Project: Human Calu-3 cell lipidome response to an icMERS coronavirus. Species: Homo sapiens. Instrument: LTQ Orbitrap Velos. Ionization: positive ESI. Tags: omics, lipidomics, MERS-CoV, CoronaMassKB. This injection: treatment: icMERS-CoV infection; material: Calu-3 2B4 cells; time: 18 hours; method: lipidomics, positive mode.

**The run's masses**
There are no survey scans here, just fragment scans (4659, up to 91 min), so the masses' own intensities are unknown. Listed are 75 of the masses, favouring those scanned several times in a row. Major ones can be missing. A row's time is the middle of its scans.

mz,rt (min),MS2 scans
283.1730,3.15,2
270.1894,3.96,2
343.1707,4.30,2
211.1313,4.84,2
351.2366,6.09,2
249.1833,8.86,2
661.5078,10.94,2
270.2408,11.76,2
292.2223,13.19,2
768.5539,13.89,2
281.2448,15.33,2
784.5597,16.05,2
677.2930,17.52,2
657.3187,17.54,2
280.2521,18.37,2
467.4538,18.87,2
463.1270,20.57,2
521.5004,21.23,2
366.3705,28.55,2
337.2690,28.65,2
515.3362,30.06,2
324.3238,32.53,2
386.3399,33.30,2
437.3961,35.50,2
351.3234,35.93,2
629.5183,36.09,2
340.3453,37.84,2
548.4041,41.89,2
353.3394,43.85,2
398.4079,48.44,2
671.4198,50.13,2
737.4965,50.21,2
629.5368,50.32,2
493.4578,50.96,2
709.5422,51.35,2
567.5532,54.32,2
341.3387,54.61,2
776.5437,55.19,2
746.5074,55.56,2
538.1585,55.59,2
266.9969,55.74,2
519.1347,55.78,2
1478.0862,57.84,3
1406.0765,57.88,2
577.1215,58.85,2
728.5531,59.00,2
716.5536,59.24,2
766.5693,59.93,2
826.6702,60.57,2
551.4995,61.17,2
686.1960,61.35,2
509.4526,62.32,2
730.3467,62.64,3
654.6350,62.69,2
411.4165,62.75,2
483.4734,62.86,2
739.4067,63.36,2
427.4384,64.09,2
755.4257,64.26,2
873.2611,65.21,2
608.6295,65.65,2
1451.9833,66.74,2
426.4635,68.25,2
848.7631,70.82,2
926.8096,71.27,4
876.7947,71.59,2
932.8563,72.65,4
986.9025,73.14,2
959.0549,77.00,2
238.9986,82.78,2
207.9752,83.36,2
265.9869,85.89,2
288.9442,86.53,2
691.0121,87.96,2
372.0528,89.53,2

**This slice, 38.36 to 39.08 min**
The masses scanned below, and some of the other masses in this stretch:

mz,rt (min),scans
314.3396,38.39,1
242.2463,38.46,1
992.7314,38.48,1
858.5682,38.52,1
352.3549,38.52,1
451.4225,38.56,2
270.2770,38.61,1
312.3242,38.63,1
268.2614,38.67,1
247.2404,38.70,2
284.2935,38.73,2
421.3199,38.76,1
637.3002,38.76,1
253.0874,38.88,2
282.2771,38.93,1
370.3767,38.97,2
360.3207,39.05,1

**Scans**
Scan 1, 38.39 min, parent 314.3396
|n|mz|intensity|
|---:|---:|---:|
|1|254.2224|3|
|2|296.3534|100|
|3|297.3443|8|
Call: Tentative composition C20H44NO+. A better scan would help confirm this.

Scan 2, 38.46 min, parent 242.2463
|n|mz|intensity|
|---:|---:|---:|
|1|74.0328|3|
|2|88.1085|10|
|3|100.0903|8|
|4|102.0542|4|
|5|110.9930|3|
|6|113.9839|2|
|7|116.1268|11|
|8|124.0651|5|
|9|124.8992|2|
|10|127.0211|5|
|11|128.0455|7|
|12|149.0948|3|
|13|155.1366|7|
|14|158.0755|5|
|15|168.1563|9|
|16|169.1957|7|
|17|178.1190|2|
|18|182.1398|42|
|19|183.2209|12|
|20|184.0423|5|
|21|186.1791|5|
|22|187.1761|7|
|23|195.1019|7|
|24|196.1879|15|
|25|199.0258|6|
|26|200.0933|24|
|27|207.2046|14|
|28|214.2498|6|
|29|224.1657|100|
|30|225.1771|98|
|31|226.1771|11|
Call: Tentative composition C15H32NO+. A better scan would help confirm this. Much of the strong signal is not assigned to this ion.

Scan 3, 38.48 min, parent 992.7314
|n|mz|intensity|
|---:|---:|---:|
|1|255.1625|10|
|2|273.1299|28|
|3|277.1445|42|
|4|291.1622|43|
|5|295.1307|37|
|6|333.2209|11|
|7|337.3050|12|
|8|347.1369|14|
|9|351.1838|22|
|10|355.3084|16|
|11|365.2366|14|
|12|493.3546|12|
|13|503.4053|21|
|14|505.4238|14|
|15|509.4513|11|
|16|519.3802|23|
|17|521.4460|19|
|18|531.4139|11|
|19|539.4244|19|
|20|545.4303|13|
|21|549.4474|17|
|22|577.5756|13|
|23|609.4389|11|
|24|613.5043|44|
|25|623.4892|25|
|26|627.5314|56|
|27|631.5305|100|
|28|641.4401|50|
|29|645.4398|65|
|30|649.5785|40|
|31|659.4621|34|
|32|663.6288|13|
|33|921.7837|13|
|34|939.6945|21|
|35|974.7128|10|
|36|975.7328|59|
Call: Tentative composition C57H102NO12+. A better scan would help confirm this. Estimated probability 0.72.

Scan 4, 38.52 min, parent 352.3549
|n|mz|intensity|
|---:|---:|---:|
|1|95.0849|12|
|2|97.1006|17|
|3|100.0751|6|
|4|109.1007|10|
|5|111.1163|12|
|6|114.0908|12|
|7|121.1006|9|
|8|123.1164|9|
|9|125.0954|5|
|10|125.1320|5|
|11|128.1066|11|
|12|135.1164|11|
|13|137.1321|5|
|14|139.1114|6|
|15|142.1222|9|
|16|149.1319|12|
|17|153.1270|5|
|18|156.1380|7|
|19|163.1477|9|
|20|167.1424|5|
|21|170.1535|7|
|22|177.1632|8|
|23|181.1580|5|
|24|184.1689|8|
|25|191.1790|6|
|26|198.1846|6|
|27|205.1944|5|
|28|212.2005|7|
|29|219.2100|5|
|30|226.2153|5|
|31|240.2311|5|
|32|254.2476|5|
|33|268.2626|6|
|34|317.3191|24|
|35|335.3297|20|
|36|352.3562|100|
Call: Neutral losses: NH3 to 335.3297, H2O + NH3 to 317.3191. Fragments: 335.3297 C23H43O+, 317.3191 C23H41+, 97.1006 C7H13+, 95.0849 C7H11+. Tentatively the lipid FA 23:1 amide (C23H45NO, [M+H]+). Estimated probability 0.69.

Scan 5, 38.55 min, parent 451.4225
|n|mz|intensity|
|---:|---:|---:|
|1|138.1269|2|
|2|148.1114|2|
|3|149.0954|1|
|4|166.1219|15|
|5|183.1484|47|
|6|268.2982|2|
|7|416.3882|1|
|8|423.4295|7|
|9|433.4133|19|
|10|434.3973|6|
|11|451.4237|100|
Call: Fragments: 434.3973 C28H52NO2+, 433.4133 C28H53N2O+, 423.4295 C27H55N2O+, 183.1484 C10H19N2O+, 166.1219 C10H16NO+, 148.1114 C10H14N+. The ion is C28H55N2O2+. Estimated probability 0.94.

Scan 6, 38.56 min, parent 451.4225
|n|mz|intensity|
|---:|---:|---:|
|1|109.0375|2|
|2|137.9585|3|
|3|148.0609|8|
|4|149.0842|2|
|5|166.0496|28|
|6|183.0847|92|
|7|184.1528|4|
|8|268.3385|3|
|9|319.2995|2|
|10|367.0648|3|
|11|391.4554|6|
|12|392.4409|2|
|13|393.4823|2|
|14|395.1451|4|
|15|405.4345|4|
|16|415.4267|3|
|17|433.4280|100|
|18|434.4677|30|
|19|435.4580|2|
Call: The ion is C28H55N2O2+. A better scan would help confirm this. Much of the strong signal is not assigned to this ion.

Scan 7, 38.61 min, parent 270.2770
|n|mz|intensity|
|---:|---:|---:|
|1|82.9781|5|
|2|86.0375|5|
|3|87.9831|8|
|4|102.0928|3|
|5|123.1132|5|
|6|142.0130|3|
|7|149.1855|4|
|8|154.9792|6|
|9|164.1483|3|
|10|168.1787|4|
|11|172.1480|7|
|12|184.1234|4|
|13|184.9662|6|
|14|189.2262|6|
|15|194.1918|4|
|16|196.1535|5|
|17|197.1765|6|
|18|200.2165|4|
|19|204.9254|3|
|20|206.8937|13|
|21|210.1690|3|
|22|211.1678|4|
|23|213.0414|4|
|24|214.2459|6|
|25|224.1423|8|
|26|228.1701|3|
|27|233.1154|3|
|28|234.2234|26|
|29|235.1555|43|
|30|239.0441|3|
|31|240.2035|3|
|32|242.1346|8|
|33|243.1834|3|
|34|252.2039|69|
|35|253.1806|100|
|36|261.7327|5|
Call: Tentative composition C17H36NO+. Much of the strong signal is not assigned to this ion.

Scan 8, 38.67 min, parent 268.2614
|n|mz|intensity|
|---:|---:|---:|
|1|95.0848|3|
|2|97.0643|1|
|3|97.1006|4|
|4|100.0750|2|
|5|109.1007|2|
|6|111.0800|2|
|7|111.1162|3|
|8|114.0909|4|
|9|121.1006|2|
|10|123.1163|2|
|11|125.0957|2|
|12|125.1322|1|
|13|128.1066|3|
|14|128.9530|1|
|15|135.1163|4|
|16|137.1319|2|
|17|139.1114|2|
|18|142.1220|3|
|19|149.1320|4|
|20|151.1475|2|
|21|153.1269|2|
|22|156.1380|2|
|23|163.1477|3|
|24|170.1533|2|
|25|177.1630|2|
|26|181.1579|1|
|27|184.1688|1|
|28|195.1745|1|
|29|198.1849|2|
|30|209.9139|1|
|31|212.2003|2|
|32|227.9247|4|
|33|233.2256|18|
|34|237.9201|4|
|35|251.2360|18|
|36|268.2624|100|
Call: Assigned ions: 251.2360 C17H31O+, 233.2256 C17H29+. The ion is C17H34NO+. Estimated probability 0.98.

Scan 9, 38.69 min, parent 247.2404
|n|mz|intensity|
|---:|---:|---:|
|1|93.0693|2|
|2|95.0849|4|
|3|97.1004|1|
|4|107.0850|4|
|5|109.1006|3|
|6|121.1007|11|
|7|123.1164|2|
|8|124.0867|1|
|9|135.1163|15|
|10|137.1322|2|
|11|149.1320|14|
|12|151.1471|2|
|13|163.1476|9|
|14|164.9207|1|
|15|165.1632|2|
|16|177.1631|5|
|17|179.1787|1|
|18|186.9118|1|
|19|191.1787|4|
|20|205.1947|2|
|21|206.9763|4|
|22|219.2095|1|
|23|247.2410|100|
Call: Assigned ions: 191.1787 C14H23+, 177.1631 C13H21+, 163.1476 C12H19+, 149.1320 C11H17+, 135.1163 C10H15+, 121.1007 C9H13+. The ion is C18H31+. Estimated probability 1.00.

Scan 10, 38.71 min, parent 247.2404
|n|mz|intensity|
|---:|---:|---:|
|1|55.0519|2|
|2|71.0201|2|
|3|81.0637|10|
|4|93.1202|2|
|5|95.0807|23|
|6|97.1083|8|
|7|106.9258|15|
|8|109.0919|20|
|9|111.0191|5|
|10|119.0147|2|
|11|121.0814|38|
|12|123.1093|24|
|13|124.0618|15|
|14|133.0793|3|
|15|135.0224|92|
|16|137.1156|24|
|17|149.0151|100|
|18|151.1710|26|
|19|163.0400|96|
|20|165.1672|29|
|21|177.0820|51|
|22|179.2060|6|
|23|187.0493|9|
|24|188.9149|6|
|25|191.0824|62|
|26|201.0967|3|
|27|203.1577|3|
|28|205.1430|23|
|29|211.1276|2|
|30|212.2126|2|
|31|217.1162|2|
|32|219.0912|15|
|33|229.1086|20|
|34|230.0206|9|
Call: The ion is C18H31+. A better scan would help confirm this. Much of the strong signal is not assigned to this ion.

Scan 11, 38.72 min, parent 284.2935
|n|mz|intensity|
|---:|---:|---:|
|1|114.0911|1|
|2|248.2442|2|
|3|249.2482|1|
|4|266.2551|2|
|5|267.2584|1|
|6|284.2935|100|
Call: The ion is C18H38NO+. A better scan would help confirm this.

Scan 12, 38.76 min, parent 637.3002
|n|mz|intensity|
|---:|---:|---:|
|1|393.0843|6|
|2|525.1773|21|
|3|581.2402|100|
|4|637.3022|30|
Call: Neutral losses: C4H8 to 581.2402. Candidate ion formulas, none certain: C33H49O10S+ 0.11. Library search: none.

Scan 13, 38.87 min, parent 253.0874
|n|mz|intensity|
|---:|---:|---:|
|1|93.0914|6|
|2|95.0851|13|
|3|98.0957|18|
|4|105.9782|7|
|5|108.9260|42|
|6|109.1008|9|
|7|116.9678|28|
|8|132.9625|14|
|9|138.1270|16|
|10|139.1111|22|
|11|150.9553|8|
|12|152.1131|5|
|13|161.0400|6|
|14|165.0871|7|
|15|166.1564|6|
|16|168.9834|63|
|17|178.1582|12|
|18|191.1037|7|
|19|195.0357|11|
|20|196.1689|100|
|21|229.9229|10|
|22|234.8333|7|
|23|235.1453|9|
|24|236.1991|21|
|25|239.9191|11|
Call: Low-mass fragments fit 139.1111 C9H15O+, 109.1008 C8H13+, 95.0851 C7H11+. No formula scored well. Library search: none.

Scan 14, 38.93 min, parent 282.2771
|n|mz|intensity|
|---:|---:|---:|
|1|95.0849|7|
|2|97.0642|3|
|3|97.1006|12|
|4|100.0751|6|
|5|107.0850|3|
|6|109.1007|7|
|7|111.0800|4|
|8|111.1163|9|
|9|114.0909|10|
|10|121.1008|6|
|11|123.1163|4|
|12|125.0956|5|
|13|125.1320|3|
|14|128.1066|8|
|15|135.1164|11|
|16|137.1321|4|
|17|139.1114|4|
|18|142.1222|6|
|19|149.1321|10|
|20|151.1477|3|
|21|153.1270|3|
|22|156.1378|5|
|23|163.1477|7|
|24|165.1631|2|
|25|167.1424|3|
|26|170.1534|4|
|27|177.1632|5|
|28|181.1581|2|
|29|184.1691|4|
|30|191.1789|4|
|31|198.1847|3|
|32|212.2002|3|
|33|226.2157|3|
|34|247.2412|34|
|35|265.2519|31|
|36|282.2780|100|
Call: Assigned product ions: 265.2519 C18H33O+, 247.2412 C18H31+, 149.1321 C11H17+, 135.1164 C10H15+, 114.0909 C6H12NO+, 97.1006 C7H13+. FA 18:1 amide, C18H35NO, [M+H]+ (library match). Class: fatty acid amide.

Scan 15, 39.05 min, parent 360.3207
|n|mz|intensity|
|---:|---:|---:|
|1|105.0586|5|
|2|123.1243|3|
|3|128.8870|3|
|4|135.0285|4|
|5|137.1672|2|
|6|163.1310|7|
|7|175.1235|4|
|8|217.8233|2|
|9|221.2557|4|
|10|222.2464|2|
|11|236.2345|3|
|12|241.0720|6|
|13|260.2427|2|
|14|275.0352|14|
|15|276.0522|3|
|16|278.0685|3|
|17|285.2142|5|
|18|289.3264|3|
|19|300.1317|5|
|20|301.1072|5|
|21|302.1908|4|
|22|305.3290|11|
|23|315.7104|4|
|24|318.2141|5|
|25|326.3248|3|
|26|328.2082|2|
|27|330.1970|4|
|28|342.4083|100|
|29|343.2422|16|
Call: The ion is C22H43NNaO+. Another ion of the same compound would help confirm this.

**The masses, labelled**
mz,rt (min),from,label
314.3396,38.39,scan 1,tentatively C20H44NO+
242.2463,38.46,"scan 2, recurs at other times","tentatively C15H32NO+ (the spectrum may be mixed) (perhaps background, or a peak's tail)"
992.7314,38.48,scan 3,tentatively C57H102NO12+
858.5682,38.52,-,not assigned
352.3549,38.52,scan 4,"tentatively FA 23:1 amide, C23H45NO [M+H]+, usually a lab contaminant"
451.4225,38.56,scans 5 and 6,C28H55N2O2+
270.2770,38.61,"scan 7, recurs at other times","tentatively C17H36NO+ (the spectrum may be mixed) (perhaps background, or a peak's tail)"
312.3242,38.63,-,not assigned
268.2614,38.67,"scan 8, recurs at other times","C17H34NO+ (perhaps background, or a peak's tail)"
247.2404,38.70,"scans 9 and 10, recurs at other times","C18H31+ (perhaps background, or a peak's tail)"
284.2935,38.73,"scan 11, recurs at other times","probably C18H38NO+ (perhaps background, or a peak's tail)"
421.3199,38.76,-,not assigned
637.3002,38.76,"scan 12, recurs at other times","not assigned (perhaps background, or a peak's tail)"
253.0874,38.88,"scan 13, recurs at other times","not assigned (perhaps background, or a peak's tail)"
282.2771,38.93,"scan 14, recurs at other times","putatively FA 18:1 amide, C18H35NO [M+H]+, usually a lab contaminant (perhaps background, or a peak's tail)"
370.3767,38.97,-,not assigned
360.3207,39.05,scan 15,probably C22H43NNaO+